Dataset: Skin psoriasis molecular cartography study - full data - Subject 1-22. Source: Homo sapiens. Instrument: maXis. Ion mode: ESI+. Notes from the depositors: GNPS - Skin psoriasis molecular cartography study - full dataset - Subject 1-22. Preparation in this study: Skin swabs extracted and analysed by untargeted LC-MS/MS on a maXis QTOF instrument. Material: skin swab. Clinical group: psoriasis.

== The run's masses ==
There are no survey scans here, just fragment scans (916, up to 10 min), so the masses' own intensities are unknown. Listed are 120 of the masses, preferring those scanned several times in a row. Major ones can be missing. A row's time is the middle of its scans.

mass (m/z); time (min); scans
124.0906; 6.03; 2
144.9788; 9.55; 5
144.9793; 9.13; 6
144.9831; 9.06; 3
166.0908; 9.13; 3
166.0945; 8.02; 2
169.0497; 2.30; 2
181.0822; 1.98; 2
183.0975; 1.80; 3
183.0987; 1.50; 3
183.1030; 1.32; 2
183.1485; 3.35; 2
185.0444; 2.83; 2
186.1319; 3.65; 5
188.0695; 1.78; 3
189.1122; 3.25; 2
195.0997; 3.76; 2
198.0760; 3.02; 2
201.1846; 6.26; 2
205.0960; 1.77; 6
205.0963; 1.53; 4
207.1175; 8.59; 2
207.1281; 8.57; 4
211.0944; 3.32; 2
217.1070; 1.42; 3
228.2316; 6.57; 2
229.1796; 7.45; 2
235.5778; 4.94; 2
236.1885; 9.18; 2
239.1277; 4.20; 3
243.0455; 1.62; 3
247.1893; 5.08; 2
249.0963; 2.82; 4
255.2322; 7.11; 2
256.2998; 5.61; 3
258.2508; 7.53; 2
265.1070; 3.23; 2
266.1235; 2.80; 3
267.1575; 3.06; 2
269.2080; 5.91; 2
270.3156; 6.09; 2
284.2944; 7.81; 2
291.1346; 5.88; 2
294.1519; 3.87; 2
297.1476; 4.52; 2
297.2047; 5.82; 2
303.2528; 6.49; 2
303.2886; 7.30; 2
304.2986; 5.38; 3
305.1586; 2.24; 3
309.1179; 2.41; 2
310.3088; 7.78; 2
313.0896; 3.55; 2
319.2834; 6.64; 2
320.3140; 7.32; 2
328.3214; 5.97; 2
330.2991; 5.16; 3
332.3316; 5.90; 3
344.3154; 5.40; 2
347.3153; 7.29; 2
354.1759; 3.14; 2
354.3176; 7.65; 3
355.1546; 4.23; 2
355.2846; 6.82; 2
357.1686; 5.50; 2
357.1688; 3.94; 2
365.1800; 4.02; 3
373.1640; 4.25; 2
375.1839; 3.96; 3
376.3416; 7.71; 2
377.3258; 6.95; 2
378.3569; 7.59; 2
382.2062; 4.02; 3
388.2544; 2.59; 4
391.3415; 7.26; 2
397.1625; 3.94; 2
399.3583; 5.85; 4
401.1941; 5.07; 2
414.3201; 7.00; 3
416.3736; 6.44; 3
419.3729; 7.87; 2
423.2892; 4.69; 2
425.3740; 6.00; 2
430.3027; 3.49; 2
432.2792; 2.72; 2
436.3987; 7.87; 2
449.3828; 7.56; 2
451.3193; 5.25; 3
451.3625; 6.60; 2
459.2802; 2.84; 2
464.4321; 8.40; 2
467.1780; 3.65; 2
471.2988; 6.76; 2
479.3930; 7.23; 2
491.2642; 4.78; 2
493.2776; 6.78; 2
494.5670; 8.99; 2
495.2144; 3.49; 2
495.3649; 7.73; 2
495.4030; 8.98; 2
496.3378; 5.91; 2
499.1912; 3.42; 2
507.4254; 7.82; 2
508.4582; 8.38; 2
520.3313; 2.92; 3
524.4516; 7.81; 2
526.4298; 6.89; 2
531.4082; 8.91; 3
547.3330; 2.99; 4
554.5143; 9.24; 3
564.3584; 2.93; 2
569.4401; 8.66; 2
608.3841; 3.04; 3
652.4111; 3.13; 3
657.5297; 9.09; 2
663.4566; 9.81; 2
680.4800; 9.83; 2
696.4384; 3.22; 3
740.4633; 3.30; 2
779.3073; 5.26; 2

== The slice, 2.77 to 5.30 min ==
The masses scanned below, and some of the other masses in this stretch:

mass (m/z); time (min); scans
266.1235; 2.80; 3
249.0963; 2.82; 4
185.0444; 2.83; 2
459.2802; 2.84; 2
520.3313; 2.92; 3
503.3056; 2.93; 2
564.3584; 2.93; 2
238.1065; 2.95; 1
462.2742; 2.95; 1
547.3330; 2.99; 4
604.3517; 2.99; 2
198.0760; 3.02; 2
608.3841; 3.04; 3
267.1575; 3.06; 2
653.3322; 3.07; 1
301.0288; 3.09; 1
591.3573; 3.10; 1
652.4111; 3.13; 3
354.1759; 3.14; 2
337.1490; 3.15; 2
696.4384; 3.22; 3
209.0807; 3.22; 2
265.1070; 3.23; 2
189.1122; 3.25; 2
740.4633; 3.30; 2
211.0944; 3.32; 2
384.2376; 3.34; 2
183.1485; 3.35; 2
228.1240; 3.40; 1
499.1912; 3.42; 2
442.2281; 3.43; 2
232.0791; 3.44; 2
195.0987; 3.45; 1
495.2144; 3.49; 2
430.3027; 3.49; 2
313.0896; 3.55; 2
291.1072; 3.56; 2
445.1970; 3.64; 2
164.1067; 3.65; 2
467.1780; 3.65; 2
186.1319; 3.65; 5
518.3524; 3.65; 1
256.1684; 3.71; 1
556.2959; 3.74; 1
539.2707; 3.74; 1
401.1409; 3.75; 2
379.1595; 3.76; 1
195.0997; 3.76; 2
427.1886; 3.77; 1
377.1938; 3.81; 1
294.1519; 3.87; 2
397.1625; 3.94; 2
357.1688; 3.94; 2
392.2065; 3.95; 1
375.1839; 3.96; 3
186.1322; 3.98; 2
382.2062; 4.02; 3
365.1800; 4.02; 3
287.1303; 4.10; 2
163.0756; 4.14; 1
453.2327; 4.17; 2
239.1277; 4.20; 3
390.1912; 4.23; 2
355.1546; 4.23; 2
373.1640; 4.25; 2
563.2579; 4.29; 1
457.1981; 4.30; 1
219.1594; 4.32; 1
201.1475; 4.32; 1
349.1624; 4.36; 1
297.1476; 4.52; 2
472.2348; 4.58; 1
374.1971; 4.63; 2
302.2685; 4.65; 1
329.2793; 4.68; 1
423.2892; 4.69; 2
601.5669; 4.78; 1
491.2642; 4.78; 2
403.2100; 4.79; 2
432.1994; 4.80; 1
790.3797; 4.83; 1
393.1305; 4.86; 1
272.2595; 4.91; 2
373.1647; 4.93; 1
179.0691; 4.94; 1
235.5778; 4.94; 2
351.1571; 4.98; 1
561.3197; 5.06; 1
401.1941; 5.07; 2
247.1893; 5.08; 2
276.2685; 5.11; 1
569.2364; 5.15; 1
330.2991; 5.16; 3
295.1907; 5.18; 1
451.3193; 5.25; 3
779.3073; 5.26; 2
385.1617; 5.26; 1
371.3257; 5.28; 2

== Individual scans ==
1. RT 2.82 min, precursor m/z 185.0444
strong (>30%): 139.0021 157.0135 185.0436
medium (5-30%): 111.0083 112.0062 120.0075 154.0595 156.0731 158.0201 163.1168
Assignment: C8H9O5+; most likely C8H8O5 as [M+H]+. No structure assigned. (p = 0.95)

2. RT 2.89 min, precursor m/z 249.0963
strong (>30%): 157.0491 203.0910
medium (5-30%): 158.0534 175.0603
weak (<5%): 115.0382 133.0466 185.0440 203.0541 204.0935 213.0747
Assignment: Fragment formulas: 203.0910 C9H15O5+, 175.0603 C7H11O5+, 157.0491 C7H9O4+. C10H17O7+; most likely C10H16O7 as [M+H]+. No structure assigned. (p = 1.00).
Possible structures for C10H16O7 [M+H]+ (probability):
CCOC(=O)CC(O)(CC(=O)OCC)C(=O)O (23%)
5-ethoxy-3-ethoxycarbonyl-3-hydroxy-5-oxopentanoic acid, CCOC(=O)CC(O)(CC(=O)O)C(=O)OCC (23%)
other (54%)

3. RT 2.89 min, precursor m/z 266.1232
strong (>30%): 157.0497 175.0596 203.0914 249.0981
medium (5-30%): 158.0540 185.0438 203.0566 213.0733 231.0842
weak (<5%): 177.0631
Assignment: Comes out with scan 2, and the two masses fit one molecule, C10H16O7, as [M+H]+ there and [M+NH4]+ here. That would make the ion C10H20NO7+.
Possible structures for C10H16O7 [M+NH4]+ (probability):
CCOC(=O)CC(O)(CC(=O)OCC)C(=O)O (16%)
5-ethoxy-3-ethoxycarbonyl-3-hydroxy-5-oxopentanoic acid, CCOC(=O)CC(O)(CC(=O)O)C(=O)OCC (16%)
3-ethoxy-3-ethoxycarbonylpentanedioic acid, CCOC(=O)C(CC(=O)O)(CC(=O)O)OCC (3%)
other (65%)

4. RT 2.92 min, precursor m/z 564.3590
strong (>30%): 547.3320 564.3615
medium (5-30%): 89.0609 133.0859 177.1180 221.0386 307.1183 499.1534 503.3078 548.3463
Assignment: Losses from the precursor: NH3 to 547.3320. Fragments: 547.3320 C24H51O13+, 133.0859 C6H13O3+. [M+NH4]+ of C24H50O13; a weak lead is dodecaethylene glycol, OCCOCCOCCOCCOCCOCCOCCOCCOCCOCCOCCOCCO or something close to it.

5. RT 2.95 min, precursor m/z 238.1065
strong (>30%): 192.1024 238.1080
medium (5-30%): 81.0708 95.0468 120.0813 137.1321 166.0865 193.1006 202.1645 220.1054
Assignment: Peaks explained: 192.1024 C11H14NO2+, 81.0708 C6H9+. C12H16NO4+; most likely C12H15NO4 as [M+H]+. No structure assigned. (p = 0.91).
Possible structures for C12H15NO4 [M+H]+ (probability):
3-hydroxypropionyl phenylalanine, O=C(CCO)NC(Cc1ccccc1)C(=O)O (10%)
N-lactoyl-phenylalanine, CC(O)C(=O)NC(Cc1ccccc1)C(=O)O (4%)
other (86%)

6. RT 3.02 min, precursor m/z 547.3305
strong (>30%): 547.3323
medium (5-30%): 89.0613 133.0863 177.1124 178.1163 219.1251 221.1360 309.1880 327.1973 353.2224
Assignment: Appears at about the same time as scan 4, and together they fit one molecule, C24H50O13, as [M+NH4]+ there and [M+H]+ here. Likely dodecaethylene glycol, OCCOCCOCCOCCOCCOCCOCCOCCOCCOCCOCCOCCO (C24H50O13, [M+H]+).

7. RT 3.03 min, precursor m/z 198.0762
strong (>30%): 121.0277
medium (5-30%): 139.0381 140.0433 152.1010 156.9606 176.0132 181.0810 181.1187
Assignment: Composition C9H12NO4+; not identified further. (p = 0.96)

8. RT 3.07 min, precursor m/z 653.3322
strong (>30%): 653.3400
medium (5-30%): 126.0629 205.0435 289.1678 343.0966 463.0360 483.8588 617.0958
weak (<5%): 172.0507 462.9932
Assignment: Ion formula probably C28H54NaO15+. Another ion of the same compound would help confirm this.

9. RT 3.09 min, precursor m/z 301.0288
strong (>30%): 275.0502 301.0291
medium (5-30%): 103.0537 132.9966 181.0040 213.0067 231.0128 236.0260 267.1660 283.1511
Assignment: By mass alone: 103.0537 C8H7+.

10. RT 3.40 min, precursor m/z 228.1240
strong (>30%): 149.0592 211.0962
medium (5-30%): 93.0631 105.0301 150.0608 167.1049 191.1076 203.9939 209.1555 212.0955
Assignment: Losses from the precursor: NH3 to 211.0962. Likely 2-(2-Hydroxyethoxy)ethyl benzoate, O=C(OCCOCCO)c1ccccc1 (C11H14O4, [M+NH4]+). A better scan would help confirm this. (p = 0.70).
Possible structures for C11H14O4 [M+NH4]+ (probability):
2-(2-Hydroxyethoxy)ethyl benzoate, O=C(OCCOCCO)c1ccccc1 (70%)
other (30%)

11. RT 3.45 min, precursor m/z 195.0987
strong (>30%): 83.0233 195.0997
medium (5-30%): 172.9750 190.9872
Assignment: Ion formula probably C9H16NaO3+. Another ion of the same compound would help confirm this.

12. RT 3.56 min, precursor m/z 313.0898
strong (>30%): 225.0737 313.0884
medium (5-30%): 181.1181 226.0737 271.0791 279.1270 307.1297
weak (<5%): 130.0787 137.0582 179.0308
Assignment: Peaks explained: 225.0737 C9H14NaO5+, 137.0582 C6H10NaO2+. C12H18NaO8+; most likely C12H18O8 as [M+Na]+. No structure assigned. (p = 0.90).
Possible structures for C12H18O8 [M+Na]+ (probability):
CCOC(=O)CC(O)(CC(=O)OCC)C(=O)OC(C)=O (18%)
CCOC(=O)CC(O)(CC(=O)OC(C)=O)C(=O)OCC (8%)
3-acetyloxy-5-ethoxy-3-ethoxycarbonyl-5-oxopentanoic acid, CCOC(=O)CC(CC(=O)O)(OC(C)=O)C(=O)OCC (8%)
triethyl acetyloxymethanetricarboxylate, CCOC(=O)C(OC(C)=O)(C(=O)OCC)C(=O)OCC (3%)
other (63%)

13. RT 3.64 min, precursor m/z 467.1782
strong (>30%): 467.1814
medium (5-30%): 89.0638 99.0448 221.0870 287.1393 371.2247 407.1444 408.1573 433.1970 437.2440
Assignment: Ion formula probably C23H28N2NaO7+. Another ion of the same compound would help confirm this. (p = 0.68)

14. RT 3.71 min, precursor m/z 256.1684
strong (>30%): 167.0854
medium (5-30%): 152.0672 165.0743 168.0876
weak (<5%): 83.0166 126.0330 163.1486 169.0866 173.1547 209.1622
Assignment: Composition C17H22NO+; not identified further. (p = 0.99) Likely class: Benzene and substituted derivatives.

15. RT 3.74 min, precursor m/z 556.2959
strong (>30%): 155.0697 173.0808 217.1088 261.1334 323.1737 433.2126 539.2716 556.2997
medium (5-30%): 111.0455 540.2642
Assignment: Losses from the precursor: NH3 to 539.2716. Composition C24H46NO13+; not identified further. (p = 0.97) Likely class: Carboxylic acids and derivatives. A better scan would help confirm this.

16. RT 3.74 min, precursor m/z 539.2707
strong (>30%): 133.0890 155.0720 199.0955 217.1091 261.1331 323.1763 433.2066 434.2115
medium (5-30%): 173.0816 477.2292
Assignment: Composition C24H43O13+; not identified further. A better scan would help confirm this.

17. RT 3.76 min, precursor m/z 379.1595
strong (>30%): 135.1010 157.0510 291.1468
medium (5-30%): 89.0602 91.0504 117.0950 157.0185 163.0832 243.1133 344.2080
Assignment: By mass alone: 135.1010 C6H15O3+, 89.0602 C4H9O2+.

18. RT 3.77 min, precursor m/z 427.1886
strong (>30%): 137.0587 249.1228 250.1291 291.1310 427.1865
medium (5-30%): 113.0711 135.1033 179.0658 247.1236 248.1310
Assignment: Losses from the precursor: C6H12O6 to 247.1236. By mass alone: 113.0711 C5H9N2O+.

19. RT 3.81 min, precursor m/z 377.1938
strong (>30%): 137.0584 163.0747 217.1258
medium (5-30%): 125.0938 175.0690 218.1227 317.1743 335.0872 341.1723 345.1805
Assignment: Losses from the precursor: 2 H2O to 341.1723, C2H4O2 to 317.1743. Assigned ions: 341.1723 C21H25O4+, 317.1743 C19H25O4+, 163.0747 C10H11O2+, 137.0584 C8H9O2+. [M+H]+ of C21H28O6; a weak lead is Octahydrocurcumin, COc1cc(CCC(O)CC(O)CCc2ccc(O)c(OC)c2)ccc1O or something close to it. Some main peaks are unassigned, so the spectrum may be mixed.

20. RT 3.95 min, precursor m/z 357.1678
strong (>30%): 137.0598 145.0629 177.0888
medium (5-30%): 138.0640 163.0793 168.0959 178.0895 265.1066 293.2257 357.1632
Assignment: Ion formula probably C21H25O5+. Some main peaks are unassigned, so the spectrum may be mixed.

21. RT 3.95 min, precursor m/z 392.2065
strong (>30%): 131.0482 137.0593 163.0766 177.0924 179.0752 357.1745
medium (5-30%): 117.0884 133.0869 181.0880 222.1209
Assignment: Composition C21H30NO6+; not identified further.

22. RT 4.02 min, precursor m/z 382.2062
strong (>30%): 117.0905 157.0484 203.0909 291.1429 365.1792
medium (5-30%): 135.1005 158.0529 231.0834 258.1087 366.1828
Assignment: C16H32NO9+; most likely C16H28O9 as [M+NH4]+. No structure assigned. (p = 0.94)

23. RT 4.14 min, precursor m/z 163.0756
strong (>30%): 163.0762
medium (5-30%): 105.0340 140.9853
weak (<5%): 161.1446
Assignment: C10H11O2+; most likely C10H10O2 as [M+H]+. No structure assigned. (p = 0.92)

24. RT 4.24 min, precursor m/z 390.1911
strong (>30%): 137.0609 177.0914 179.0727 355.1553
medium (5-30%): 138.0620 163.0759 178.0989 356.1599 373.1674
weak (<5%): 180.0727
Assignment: Composition C21H28NO6+; not identified further. (p = 1.00)

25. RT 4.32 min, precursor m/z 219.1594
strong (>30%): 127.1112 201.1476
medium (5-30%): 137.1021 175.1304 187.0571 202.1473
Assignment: Tentatively the lipid MG 8:0 (C11H22O4, [M+H]+). (p = 0.58)

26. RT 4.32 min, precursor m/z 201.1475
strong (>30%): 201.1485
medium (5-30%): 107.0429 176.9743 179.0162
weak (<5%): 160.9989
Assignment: Ion formula probably C11H21O3+. Another ion of the same compound would help confirm this.

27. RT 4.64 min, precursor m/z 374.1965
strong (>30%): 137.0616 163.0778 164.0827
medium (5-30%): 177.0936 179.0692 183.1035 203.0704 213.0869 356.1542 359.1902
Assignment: Ion formula probably C21H28NO5+. Some main peaks are unassigned, so the spectrum may be mixed.

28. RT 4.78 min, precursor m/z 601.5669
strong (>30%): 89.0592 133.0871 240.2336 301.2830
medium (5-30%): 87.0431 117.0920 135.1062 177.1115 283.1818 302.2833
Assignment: Ion formula probably C34H73N4O4+. A better scan would help confirm this. (p = 0.80)

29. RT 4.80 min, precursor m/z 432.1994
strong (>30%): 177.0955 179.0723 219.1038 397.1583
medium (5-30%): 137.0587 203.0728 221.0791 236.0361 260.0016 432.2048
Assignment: Ion formula probably C23H30NO7+. A better scan would help confirm this. (p = 0.89)

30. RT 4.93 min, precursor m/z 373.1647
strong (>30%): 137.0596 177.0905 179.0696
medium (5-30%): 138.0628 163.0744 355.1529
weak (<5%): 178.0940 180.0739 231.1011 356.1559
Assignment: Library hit: Tetrahydrocurcumin; C21H24O6; [M+H]+; COc1cc(CCC(=O)CC(=O)CCc2ccc(O)c(OC)c2)ccc1O.

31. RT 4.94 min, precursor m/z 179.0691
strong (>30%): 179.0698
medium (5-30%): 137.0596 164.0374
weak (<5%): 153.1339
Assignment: Losses from the precursor: C2H2O to 137.0596. Ion formula probably C10H11O3+. (p = 0.54)

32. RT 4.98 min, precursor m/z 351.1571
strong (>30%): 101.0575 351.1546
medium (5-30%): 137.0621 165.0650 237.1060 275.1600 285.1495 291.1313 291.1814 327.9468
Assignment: Ion formula probably C20H24NaO4+. Another ion of the same compound would help confirm this.

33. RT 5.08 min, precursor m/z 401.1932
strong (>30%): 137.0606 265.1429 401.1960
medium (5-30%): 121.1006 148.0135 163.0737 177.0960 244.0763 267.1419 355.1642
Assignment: Ion formula probably C21H30NaO6+. (p = 0.57)

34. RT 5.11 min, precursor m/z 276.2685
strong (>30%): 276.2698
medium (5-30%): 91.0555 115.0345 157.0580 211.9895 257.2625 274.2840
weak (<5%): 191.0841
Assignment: Ion formula probably C19H34N+.

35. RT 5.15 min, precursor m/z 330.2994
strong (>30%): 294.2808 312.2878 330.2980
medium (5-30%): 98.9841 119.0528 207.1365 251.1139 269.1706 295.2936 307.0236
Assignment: Fragments: 312.2878 C19H38NO2+, 294.2808 C19H36NO+. Composition C19H40NO3+; not identified further. (p = 0.97).
Possible structures for C19H39NO3 [M+H]+ (probability):
Penaresidin A, CCC(C)C(O)CCCCCCCCCCC1NC(CO)C1O (11%)
Penaresidin B, CC(C)CC(O)CCCCCCCCCCC1NC(CO)C1O (7%)
3,4-dihydroxy-N-pentadecylbutanamide, CCCCCCCCCCCCCCCNC(=O)CC(O)CO (5%)
CCCCCCCCCCCCCCC(O)CC(=O)NCCO (in silico) (4%)
other (73%)

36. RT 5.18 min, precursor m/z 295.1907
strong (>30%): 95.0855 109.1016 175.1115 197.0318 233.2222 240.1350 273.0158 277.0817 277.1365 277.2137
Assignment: By mass alone: 109.1016 C8H13+, 95.0855 C7H11+.

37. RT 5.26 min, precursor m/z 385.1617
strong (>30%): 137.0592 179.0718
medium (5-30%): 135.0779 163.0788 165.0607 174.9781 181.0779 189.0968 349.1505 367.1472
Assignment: Ion formula probably C22H25O6+. A better scan would help confirm this.

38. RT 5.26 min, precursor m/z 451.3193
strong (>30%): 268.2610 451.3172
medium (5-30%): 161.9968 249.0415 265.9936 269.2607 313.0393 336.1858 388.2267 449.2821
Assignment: Ion formula probably C22H47N2O5S+. A better scan would help confirm this.

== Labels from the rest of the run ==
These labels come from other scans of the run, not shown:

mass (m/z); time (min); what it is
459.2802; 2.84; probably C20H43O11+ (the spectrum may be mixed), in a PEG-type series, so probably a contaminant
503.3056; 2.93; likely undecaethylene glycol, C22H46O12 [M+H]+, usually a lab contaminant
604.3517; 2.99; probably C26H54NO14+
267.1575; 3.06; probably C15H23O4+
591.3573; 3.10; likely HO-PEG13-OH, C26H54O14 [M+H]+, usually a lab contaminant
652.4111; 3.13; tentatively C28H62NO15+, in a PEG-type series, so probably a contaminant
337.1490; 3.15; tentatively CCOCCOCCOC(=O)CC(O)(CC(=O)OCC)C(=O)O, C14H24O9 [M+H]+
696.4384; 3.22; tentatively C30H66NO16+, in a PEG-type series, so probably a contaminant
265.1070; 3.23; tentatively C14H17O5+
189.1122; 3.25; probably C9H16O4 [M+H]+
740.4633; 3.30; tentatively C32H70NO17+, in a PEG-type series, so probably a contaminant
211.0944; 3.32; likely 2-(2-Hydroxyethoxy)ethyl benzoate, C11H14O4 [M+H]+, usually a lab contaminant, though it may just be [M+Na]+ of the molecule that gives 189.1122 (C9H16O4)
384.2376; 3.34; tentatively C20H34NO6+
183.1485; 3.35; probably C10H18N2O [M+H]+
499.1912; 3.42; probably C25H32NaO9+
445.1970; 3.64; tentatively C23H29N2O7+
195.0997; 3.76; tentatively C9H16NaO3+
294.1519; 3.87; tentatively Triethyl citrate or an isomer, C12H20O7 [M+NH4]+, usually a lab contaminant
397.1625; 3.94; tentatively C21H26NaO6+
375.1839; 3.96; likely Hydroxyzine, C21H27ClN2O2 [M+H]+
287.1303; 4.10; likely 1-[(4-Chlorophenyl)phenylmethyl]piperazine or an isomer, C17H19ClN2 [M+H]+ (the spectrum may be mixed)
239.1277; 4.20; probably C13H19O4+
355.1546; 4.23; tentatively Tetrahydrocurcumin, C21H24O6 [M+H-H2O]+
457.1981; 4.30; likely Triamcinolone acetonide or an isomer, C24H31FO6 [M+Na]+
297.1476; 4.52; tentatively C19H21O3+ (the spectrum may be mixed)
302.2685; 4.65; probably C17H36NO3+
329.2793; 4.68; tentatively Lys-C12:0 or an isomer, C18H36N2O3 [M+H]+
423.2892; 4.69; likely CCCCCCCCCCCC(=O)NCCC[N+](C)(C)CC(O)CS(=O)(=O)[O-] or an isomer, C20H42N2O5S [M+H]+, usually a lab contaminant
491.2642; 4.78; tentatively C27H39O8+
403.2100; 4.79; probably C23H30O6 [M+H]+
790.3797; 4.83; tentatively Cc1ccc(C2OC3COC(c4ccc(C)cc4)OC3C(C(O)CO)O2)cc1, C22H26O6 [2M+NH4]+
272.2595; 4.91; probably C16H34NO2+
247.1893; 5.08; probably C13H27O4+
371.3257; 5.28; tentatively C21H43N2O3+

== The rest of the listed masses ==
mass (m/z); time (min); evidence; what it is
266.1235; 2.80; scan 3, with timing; probably [M+NH4]+ of the molecule that gives 249.0963 (C10H16O7)
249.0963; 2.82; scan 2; probably C10H16O7 [M+H]+
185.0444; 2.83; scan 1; probably C8H8O5 [M+H]+
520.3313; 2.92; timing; probably [M+NH4]+ of the molecule that gives 503.3056 (likely undecaethylene glycol), usually a lab contaminant
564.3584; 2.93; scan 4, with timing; probably [M+NH4]+ of the molecule that gives 547.3330 (likely dodecaethylene glycol), usually a lab contaminant
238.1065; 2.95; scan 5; probably C12H15NO4 [M+H]+
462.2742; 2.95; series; likely a PEG-type polymer or detergent, in a series with steps of C2H4O
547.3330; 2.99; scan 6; likely dodecaethylene glycol, C24H50O13 [M+H]+, usually a lab contaminant
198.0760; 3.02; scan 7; C9H12NO4+
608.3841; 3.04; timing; probably [M+NH4]+ of the molecule that gives 591.3573 (likely HO-PEG13-OH), usually a lab contaminant
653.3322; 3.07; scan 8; tentatively C28H54NaO15+
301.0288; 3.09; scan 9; not assigned
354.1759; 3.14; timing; probably [M+NH4]+ of the molecule that gives 337.1490 (tentatively CCOCCOCCOC(=O)CC(O)(CC(=O)OCC)C(=O)O)
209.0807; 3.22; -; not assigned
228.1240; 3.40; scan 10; likely 2-(2-Hydroxyethoxy)ethyl benzoate, C11H14O4 [M+NH4]+, usually a lab contaminant
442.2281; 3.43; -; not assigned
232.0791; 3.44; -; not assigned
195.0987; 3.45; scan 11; tentatively C9H16NaO3+
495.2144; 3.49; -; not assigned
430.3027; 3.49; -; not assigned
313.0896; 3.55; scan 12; probably C12H18O8 [M+Na]+
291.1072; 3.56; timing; probably [M+H]+ of the molecule that gives 313.0896 (C12H18O8)
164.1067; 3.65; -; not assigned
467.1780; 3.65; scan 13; tentatively C23H28N2NaO7+
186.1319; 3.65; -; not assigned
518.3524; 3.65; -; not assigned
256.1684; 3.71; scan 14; C17H22NO+
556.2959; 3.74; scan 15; probably C24H46NO13+
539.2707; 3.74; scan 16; probably C24H43O13+
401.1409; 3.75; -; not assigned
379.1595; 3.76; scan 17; not assigned
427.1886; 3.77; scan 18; not assigned
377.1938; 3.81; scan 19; tentatively Octahydrocurcumin or an isomer, C21H28O6 [M+H]+ (the spectrum may be mixed)
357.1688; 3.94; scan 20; tentatively C21H25O5+ (the spectrum may be mixed)
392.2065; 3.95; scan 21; probably C21H30NO6+
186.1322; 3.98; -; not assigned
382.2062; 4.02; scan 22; probably C16H28O9 [M+NH4]+
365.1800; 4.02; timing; probably [M+H]+ of the molecule that gives 382.2062 (C16H28O9)
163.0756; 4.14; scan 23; probably C10H10O2 [M+H]+
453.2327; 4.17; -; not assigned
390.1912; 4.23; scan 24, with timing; probably [M+NH4]+ of the molecule that gives 355.1546 (tentatively Tetrahydrocurcumin)
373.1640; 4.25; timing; probably [M+H]+ of the molecule that gives 355.1546 (tentatively Tetrahydrocurcumin)
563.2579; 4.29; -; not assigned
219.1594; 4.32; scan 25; tentatively MG 8:0, C11H22O4 [M+H]+
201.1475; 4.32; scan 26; tentatively C11H21O3+
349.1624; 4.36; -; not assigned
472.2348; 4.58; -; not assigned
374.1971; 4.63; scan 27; tentatively C21H28NO5+ (the spectrum may be mixed)
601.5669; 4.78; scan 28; tentatively C34H73N4O4+
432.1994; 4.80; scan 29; tentatively C23H30NO7+
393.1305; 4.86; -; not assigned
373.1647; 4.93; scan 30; putatively Tetrahydrocurcumin, C21H24O6 [M+H]+
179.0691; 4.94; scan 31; tentatively C10H11O3+
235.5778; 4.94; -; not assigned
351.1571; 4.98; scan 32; tentatively C20H24NaO4+
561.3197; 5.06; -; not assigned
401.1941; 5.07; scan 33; tentatively C21H30NaO6+
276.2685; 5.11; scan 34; tentatively C19H34N+
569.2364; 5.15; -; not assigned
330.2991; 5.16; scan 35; C19H40NO3+
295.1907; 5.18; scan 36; not assigned
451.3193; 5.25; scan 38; tentatively C22H47N2O5S+
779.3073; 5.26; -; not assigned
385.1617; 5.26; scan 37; tentatively C22H25O6+

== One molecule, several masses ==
- At 2.82 min, 2 masses probably come from one molecule, C10H16O7: 249.0963 [M+H]+ and 266.1235 [M+NH4]+.
- At 2.93 min, 2 masses probably come from one molecule, likely undecaethylene glycol (C22H46O12), usually a lab contaminant: 503.3056 [M+H]+ and 520.3313 [M+NH4]+.
- At 2.99 min, 2 masses probably come from one molecule, likely dodecaethylene glycol (C24H50O13), usually a lab contaminant: 547.3330 [M+H]+ and 564.3584 [M+NH4]+.
- At 3.10 min, 2 masses probably come from one molecule, likely HO-PEG13-OH (C26H54O14), usually a lab contaminant: 591.3573 [M+H]+ and 608.3841 [M+NH4]+.
- At 3.15 min, 2 masses probably come from one molecule, tentatively CCOCCOCCOC(=O)CC(O)(CC(=O)OCC)C(=O)O (C14H24O9): 337.1490 [M+H]+ and 354.1759 [M+NH4]+.
- At 3.55 min, 2 masses probably come from one molecule, C12H18O8: 313.0896 [M+Na]+ and 291.1072 [M+H]+.
- At 4.02 min, 2 masses probably come from one molecule, C16H28O9: 382.2062 [M+NH4]+ and 365.1800 [M+H]+.
- At 4.23 min, 3 masses probably come from one molecule, tentatively Tetrahydrocurcumin (C21H24O6): 355.1546 [M+H-H2O]+, 373.1640 [M+H]+ and 390.1912 [M+NH4]+.